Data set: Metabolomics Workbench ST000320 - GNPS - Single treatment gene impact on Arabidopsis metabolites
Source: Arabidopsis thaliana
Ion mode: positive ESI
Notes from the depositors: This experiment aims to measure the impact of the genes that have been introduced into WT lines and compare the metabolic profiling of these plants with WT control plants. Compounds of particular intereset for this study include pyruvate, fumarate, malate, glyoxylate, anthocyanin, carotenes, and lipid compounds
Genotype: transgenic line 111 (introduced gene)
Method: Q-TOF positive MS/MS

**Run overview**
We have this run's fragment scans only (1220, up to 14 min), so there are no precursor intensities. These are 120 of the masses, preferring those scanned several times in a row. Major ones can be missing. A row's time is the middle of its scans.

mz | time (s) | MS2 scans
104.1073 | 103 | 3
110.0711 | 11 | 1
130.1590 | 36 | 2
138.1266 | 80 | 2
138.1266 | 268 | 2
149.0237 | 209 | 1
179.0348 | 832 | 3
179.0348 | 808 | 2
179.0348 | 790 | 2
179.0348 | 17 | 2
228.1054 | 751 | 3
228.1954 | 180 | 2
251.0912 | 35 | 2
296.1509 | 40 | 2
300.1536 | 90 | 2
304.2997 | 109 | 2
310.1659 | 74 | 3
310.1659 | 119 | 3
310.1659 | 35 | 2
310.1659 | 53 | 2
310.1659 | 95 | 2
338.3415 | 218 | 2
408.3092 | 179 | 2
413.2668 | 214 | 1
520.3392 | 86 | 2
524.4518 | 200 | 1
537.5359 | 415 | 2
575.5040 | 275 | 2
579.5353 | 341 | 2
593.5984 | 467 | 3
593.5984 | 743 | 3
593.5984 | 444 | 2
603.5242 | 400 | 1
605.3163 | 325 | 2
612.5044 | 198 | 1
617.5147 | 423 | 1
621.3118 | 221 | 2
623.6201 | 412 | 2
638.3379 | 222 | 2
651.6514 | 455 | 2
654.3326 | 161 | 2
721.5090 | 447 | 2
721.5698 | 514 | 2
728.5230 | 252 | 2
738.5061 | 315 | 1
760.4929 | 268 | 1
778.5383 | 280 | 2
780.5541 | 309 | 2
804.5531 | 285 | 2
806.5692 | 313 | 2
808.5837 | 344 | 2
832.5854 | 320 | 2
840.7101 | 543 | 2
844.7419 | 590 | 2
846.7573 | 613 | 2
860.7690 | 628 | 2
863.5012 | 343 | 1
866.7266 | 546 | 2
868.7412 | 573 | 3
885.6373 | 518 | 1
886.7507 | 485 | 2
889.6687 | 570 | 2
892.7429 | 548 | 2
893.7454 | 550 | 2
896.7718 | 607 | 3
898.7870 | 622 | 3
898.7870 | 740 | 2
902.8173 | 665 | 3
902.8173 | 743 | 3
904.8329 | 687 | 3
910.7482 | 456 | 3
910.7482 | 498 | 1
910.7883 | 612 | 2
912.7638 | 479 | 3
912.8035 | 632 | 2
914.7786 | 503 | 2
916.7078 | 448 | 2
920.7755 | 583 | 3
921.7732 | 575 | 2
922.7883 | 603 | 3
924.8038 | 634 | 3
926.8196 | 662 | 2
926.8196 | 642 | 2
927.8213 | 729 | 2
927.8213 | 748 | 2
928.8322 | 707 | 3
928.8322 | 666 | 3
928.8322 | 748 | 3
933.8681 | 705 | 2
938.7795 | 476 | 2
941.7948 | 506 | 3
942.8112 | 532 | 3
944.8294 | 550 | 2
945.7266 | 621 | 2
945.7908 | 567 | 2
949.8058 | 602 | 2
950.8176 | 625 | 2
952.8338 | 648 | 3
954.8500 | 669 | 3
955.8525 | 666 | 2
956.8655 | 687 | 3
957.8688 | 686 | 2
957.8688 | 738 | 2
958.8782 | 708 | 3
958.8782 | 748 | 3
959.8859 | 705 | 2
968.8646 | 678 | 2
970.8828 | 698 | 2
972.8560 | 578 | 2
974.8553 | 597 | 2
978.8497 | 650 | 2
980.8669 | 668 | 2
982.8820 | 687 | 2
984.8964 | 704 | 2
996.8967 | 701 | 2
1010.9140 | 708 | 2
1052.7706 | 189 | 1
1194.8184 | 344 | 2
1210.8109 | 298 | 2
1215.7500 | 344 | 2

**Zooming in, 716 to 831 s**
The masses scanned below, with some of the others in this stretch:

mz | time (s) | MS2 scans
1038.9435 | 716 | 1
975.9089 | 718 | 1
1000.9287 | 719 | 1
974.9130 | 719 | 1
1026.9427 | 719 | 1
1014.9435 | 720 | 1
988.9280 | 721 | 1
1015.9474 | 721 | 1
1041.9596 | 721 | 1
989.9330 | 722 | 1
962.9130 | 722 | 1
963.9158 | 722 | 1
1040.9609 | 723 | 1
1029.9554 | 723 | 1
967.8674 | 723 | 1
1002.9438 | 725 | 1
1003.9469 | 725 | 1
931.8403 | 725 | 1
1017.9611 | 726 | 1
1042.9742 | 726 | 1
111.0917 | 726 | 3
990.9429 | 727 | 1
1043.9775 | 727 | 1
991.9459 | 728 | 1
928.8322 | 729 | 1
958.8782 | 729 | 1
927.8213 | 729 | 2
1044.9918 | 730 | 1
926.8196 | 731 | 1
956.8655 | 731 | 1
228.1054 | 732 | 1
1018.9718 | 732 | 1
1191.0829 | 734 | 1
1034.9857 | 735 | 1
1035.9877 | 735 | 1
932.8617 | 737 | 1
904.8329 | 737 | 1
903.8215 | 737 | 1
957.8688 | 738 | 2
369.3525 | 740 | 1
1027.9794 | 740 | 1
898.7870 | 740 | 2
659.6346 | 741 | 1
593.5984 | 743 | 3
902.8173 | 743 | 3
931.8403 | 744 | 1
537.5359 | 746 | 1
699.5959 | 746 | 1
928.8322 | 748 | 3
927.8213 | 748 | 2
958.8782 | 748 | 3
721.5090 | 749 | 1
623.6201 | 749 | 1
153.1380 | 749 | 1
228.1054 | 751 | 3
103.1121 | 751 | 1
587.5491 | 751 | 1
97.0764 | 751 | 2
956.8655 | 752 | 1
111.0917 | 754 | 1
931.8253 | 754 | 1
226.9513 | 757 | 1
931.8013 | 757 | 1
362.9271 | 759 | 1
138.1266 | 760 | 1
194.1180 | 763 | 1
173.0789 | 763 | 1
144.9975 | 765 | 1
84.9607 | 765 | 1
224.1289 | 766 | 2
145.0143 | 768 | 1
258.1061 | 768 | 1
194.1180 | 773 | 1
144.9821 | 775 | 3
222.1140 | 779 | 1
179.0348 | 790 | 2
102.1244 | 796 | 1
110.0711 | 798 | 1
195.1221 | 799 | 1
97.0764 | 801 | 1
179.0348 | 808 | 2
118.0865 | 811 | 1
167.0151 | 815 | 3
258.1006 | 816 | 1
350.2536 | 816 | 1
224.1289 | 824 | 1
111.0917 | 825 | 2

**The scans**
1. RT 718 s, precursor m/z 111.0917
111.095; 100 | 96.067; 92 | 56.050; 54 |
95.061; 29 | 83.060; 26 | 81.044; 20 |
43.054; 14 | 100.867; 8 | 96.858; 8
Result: Peaks explained: 95.061 C5H7N2+, 83.060 C4H7N2+, 81.044 C4H5N2+, 56.050 C3H6N+. Putatively 2-Ethyl-4-methyl-1H-imidazole (C6H10N2, [M+H]+): CCc1nc(C)c[nH]1

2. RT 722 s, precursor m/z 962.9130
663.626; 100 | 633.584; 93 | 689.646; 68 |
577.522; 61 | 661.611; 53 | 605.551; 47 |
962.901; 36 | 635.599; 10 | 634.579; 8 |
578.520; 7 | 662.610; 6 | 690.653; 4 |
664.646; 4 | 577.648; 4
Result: Assigned ions: 689.646 C45H85O4+, 663.626 C43H83O4+, 633.584 C41H77O4+, 577.522 C37H69O4+. Level 3: TG 58:1 | C61H116O6 | [M+NH4]+. Only the total of carbons and double bonds is known.

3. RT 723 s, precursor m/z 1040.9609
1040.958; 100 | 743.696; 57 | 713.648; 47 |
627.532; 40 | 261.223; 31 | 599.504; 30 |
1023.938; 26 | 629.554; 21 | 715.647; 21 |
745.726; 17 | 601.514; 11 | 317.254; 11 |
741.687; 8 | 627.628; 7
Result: Tentative composition C67H126NO6+. (p = 0.88)

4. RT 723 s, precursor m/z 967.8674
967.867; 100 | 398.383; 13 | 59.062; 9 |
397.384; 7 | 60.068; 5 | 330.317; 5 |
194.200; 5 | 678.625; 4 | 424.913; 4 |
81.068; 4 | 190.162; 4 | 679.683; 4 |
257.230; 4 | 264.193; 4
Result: Appears at about the same time as scan 2, and the two masses fit one molecule, C61H116O6, as [M+NH4]+ there and [M+Na]+ here. Without that clue: Assigned product ions: 397.384 C29H49+, 330.317 C23H40N+. Tentative composition C58H115N2O8+.

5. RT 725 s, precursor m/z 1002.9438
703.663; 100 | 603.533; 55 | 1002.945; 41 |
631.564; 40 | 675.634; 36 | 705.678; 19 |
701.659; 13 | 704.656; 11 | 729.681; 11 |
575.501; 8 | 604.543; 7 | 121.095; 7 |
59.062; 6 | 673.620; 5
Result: Peaks explained: 703.663 C46H87O4+, 631.564 C41H75O4+, 603.533 C39H71O4+. [M+NH4]+ of TG 61:2, C64H120O6 (rule-based lipid annotation).

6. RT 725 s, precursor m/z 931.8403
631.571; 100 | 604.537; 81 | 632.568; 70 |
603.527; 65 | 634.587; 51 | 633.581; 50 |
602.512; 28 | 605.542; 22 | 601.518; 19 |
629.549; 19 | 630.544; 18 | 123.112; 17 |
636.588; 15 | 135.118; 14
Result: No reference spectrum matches. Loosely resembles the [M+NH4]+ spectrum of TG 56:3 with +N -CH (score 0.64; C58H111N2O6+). Formula: undetermined.

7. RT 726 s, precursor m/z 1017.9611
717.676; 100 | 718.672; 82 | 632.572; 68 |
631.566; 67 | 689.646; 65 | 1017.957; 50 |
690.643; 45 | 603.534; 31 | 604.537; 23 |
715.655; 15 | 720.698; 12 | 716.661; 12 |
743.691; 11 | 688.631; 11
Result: Tentative composition C64H125N2O6+. This ion alone may not settle the call. (p = 0.72)

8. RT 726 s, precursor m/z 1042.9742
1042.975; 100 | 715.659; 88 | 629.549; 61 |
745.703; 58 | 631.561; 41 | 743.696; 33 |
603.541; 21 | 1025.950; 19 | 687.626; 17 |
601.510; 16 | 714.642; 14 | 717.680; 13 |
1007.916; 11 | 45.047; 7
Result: Peaks explained: 743.696 C49H91O4+, 715.659 C47H87O4+, 629.549 C41H73O4+. Ion formula C67H128NO6+; adduct and structure open. (p = 0.99)

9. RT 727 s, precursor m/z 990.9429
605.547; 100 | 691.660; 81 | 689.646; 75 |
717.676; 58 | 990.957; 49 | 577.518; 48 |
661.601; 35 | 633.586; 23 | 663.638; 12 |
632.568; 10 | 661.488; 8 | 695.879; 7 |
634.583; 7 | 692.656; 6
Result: Fragment formulas: 691.660 C45H87O4+, 689.646 C45H85O4+, 605.547 C39H73O4+. Ion formula C63H124NO6+; adduct and structure open. (p = 1.00) Class: Glycerolipids.

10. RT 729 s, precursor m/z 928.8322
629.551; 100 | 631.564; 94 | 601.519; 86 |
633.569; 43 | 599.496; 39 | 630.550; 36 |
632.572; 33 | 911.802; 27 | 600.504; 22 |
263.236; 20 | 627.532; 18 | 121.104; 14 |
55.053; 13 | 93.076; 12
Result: Peaks explained: 911.802 C59H107O6+, 631.564 C41H75O4+, 630.550 C40H72NO4+, 629.551 C41H73O4+, 601.519 C39H69O4+, 263.236 C18H31O+. Ion formula C59H110NO6+; adduct and structure open. (p = 0.98)

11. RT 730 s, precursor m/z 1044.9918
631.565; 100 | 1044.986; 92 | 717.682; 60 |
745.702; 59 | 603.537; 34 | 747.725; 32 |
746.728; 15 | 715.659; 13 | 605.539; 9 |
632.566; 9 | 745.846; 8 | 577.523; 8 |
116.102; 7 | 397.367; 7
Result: Fragments: 747.725 C49H95O4+, 715.659 C47H87O4+, 631.565 C41H75O4+, 603.537 C39H71O4+, 577.523 C37H69O4+, 397.367 C25H49O3+. Ion C67H130NO6+, likely [M+NH4]+ of C67H126O6; structure open. (p = 0.94) Class: Glycerolipids.

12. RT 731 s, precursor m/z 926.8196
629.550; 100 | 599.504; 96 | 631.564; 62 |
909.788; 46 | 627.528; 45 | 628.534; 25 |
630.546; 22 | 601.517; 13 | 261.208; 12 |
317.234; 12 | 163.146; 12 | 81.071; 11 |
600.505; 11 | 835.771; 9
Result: Fragments: 909.788 C59H105O6+, 631.564 C41H75O4+, 630.546 C40H72NO4+, 629.550 C41H73O4+, 628.534 C40H70NO4+, 599.504 C39H67O4+. Ion formula C59H108NO6+; adduct and structure open. (p = 1.00)

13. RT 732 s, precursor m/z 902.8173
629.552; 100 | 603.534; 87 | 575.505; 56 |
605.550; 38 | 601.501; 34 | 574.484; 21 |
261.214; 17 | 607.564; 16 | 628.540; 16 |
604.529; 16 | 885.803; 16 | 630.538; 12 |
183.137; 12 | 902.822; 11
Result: Assigned ions: 629.552 C41H73O4+, 605.550 C39H73O4+, 603.534 C39H71O4+, 575.505 C37H67O4+. Ion formula C57H108NO6+; adduct and structure open. (p = 1.00) Class: Glycerolipids.

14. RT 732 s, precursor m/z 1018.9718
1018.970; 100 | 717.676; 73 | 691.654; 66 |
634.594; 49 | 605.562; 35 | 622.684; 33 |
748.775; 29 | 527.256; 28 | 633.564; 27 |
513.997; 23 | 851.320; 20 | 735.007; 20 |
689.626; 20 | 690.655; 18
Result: Ion formula C65H128NO6+; adduct and structure open. This scan alone may not settle the call.

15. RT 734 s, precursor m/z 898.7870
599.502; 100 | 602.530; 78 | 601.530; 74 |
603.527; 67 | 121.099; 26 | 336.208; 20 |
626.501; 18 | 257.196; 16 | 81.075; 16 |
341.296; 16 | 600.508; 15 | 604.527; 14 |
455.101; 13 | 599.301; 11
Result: Ion formula C57H104NO6+; adduct and structure open. (p = 0.99)

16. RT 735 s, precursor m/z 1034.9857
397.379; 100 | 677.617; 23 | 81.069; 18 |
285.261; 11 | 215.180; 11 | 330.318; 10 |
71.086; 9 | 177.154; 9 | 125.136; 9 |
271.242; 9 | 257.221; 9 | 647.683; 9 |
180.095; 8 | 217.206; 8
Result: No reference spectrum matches. Formula: undetermined. Small ions: 71.086 C5H11+.

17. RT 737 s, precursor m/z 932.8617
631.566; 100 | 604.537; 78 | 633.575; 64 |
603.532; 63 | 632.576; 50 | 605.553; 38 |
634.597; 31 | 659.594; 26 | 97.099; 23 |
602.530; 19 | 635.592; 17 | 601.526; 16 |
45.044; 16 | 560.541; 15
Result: Fragment formulas: 631.566 C41H75O4+, 605.553 C39H73O4+, 603.532 C39H71O4+. Lipid: TG 56:2 (C59H110O6, [M+NH4]+).

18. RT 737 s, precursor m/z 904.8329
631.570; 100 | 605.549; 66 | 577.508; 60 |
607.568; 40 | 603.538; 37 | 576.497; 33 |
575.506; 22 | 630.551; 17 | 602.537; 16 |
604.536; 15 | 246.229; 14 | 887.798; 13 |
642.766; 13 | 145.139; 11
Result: Fragment formulas: 631.570 C41H75O4+, 607.568 C39H75O4+, 605.549 C39H73O4+, 603.538 C39H71O4+, 576.497 C36H66NO4+, 575.506 C37H67O4+. Ion formula C57H110NO6+; adduct and structure open. (p = 0.99)

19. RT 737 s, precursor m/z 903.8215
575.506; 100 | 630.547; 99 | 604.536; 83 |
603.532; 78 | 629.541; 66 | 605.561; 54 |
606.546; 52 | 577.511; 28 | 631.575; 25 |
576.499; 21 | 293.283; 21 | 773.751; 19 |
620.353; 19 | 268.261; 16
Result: Ion formula C57H108NO6+; adduct and structure open. The selected precursor is its M+1 isotope peak. (p = 0.92)

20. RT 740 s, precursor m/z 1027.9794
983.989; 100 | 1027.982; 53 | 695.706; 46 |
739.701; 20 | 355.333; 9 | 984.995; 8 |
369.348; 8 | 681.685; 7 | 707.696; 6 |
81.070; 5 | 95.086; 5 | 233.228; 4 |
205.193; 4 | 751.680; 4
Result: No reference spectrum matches. Formula: undetermined. Neutral losses: CO2 to 983.989. Small ions: 95.086 C7H11+, 81.070 C6H9+.

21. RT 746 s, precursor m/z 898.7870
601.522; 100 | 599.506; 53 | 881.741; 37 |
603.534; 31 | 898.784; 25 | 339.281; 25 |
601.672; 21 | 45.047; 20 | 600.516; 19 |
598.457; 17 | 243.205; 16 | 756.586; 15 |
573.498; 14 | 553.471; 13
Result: Fragment formulas: 603.534 C39H71O4+, 601.522 C39H69O4+, 599.506 C39H67O4+. triacylglycerol; TG 54:5; C57H100O6; [M+NH4]+. Only the total of carbons and double bonds is known.

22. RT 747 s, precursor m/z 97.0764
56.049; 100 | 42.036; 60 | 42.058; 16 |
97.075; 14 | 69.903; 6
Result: Ion formula C5H9N2+; adduct and structure open. (p = 0.99)

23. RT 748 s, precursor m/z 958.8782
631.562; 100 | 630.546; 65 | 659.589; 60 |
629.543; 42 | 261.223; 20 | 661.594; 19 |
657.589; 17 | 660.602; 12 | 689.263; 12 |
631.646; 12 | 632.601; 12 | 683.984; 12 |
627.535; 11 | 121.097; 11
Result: Tentative composition C61H114NO6+. The selected precursor is its M+2 isotope peak. (p = 0.81)

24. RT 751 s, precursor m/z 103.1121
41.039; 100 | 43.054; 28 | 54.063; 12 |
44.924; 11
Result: Tentatively 1-Hexanol, CCCCCCO or a related isomer (C6H14O, [M+H]+). (p = 0.52).
Ranked candidates for C6H14O [M+H]+: 1-Hexanol, CCCCCCO, p=48%; 2-Hexanol, CCCCC(C)O, p=6%; Isohexanol, CC(C)CCCO, p=4%; something else, p=42%

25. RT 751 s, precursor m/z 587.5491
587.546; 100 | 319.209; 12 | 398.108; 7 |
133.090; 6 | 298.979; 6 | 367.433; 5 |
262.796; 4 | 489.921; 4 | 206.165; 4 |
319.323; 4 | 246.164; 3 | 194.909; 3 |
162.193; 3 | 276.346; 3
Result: Ion formula C36H72N2NaO2+; adduct and structure open. This ion alone may not settle the call.

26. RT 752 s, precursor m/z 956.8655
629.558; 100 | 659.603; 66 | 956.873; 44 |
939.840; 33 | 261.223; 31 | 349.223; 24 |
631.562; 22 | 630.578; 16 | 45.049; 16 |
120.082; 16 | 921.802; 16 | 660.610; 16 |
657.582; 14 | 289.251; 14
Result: Ion formula C61H114NO6+; adduct and structure open. (p = 0.96)

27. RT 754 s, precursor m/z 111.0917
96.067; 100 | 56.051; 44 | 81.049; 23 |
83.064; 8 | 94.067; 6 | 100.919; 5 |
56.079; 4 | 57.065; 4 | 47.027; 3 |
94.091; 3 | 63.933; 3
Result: Ion formula C6H11N2+; adduct and structure open. (p = 1.00)

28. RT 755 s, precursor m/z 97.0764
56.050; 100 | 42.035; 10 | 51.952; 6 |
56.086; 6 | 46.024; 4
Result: Ion formula C5H9N2+; adduct and structure open. (p = 0.98)

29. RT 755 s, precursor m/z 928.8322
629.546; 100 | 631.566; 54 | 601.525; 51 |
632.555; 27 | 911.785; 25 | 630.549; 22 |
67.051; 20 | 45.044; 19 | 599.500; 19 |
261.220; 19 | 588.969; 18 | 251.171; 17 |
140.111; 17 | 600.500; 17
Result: Ion formula C59H110NO6+; adduct and structure open. This scan alone may not settle the call.

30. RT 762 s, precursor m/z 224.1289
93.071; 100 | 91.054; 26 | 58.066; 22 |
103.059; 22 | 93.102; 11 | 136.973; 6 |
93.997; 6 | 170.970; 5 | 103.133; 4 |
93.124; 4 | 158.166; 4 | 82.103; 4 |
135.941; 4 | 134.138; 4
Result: Ion formula C12H18NO3+; adduct and structure open. (p = 0.96)

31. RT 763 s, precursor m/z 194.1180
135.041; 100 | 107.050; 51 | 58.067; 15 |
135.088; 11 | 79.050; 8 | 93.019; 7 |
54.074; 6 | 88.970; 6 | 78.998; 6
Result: Ion formula C11H16NO2+; adduct and structure open. This scan alone may not settle the call. Much of the strong signal is not assigned to this ion.

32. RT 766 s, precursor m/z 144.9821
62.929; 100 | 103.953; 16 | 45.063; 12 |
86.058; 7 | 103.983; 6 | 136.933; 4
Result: Likely inorganic or metal-containing ion. This scan alone may not settle the call. (p = 0.71)

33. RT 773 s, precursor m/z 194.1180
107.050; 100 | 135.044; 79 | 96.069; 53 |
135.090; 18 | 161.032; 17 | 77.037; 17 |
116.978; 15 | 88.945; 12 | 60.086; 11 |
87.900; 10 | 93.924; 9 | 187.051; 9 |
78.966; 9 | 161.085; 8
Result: Assigned product ions: 135.044 C8H7O2+, 107.050 C7H7O+. Ion formula C11H16NO2+; adduct and structure open. (p = 0.99)

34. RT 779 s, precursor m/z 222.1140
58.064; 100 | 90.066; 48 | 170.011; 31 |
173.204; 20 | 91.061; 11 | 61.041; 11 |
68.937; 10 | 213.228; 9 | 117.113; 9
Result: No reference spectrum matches. Formula: undetermined. Small ions: 117.113 C4H13N4+, 58.064 C3H8N+.

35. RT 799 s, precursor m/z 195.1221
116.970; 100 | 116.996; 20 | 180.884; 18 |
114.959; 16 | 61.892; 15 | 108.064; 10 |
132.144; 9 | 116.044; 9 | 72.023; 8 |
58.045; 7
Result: Tentative composition C11H16NO2+. The selected precursor is its M+1 isotope peak.

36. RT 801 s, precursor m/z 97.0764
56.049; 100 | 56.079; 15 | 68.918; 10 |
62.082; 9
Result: Ion formula C5H9N2+; adduct and structure open. (p = 0.98)

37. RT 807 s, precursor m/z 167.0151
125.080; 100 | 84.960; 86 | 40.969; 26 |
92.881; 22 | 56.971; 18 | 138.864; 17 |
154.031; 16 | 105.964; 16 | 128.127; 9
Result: Likely inorganic or metal-containing ion. This scan alone may not settle the call. (p = 0.65)

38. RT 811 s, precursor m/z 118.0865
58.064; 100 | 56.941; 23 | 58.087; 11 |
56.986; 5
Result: Ion formula C5H12NO2+; adduct and structure open. (p = 0.99)

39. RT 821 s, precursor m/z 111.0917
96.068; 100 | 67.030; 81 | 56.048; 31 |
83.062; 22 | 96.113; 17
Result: Ion formula C6H11N2+; adduct and structure open. (p = 1.00)

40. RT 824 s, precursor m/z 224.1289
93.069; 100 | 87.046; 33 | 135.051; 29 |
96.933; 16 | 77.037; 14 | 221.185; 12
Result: Tentative composition C12H18NO3+. Much of the strong signal is not assigned to this ion.

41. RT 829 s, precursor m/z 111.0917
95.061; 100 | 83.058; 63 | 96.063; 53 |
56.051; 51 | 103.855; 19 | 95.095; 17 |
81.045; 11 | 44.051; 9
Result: Ion formula C6H11N2+; adduct and structure open. Much of the strong signal is not assigned to this ion.

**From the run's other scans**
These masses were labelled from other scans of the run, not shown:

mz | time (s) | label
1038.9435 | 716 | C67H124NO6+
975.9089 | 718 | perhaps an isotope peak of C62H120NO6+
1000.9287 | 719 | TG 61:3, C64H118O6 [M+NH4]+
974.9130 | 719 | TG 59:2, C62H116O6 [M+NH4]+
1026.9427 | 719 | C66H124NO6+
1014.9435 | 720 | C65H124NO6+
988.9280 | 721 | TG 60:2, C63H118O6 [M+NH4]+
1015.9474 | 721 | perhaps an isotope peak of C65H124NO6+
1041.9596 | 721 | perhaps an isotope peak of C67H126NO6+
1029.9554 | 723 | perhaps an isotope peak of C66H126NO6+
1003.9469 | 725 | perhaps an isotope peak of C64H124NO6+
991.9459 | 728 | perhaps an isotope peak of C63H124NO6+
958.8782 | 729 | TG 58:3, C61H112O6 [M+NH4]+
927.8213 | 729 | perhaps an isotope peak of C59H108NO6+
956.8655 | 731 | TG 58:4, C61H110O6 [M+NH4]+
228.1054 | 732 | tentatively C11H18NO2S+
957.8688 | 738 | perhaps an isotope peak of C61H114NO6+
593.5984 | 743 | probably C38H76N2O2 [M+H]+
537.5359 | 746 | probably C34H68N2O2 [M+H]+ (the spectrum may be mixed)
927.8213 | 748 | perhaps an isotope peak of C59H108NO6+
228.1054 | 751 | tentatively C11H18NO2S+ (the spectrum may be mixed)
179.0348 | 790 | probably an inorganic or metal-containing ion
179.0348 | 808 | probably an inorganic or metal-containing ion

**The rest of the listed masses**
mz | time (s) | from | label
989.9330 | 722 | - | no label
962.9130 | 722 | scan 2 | TG 58:1, C61H116O6 [M+NH4]+
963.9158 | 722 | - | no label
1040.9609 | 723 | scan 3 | tentatively C67H126NO6+
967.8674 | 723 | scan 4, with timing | tentatively C58H115N2O8+, though it may just be [M+Na]+ of the molecule that gives 962.9130 (TG 58:1)
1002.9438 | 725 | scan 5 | TG 61:2, C64H120O6 [M+NH4]+
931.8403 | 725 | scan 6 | no label
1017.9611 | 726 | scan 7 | tentatively C64H125N2O6+
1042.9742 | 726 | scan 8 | C67H128NO6+
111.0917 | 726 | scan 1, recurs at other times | putatively 2-Ethyl-4-methyl-1H-imidazole, C6H10N2 [M+H]+ (perhaps background, or a peak's tail)
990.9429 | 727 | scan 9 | C63H124NO6+
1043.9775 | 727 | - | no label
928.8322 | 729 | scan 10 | C59H110NO6+
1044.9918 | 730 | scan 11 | probably C67H126O6 [M+NH4]+
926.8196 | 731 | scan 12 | C59H108NO6+
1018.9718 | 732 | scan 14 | probably C65H128NO6+
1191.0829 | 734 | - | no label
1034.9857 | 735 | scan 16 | no label
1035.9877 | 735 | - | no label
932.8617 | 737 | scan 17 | TG 56:2, C59H110O6 [M+NH4]+
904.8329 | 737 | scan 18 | C57H110NO6+
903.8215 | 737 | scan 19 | perhaps an isotope peak of C57H108NO6+
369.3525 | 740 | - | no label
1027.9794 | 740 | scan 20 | no label
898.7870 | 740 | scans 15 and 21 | TG 54:5, C57H100O6 [M+NH4]+
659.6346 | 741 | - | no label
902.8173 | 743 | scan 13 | C57H108NO6+
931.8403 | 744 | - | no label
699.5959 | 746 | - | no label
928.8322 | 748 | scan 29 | probably C59H110NO6+
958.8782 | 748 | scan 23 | perhaps an isotope peak of C61H114NO6+
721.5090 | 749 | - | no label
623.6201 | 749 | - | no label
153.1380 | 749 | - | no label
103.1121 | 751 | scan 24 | tentatively 1-Hexanol or an isomer, C6H14O [M+H]+
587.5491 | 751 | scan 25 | probably C36H72N2NaO2+
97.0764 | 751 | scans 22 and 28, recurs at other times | C5H9N2+ (perhaps background, or a peak's tail)
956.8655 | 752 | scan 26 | C61H114NO6+
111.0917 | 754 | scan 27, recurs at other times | C6H11N2+ (perhaps background, or a peak's tail)
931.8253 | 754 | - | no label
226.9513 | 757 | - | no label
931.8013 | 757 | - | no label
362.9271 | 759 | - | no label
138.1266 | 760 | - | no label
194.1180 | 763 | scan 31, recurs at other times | probably C11H16NO2+ (the spectrum may be mixed) (perhaps background, or a peak's tail)
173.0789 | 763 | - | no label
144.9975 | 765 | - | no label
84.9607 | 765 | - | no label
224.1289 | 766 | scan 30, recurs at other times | C12H18NO3+ (perhaps background, or a peak's tail)
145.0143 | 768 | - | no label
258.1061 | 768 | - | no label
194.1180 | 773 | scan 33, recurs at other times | C11H16NO2+ (perhaps background, or a peak's tail)
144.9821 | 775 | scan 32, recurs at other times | probably an inorganic or metal-containing ion (perhaps background, or a peak's tail)
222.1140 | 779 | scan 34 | no label
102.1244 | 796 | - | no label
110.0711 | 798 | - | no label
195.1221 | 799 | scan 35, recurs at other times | perhaps an isotope peak of C11H16NO2+ (perhaps background, or a peak's tail)
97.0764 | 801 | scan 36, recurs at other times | C5H9N2+ (perhaps background, or a peak's tail)
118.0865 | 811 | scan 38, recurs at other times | C5H12NO2+ (perhaps background, or a peak's tail)
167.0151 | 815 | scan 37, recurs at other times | probably an inorganic or metal-containing ion (perhaps background, or a peak's tail)
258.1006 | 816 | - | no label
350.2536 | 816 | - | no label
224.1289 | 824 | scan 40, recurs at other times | tentatively C12H18NO3+ (the spectrum may be mixed) (perhaps background, or a peak's tail)
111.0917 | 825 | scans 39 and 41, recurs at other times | C6H11N2+ (perhaps background, or a peak's tail)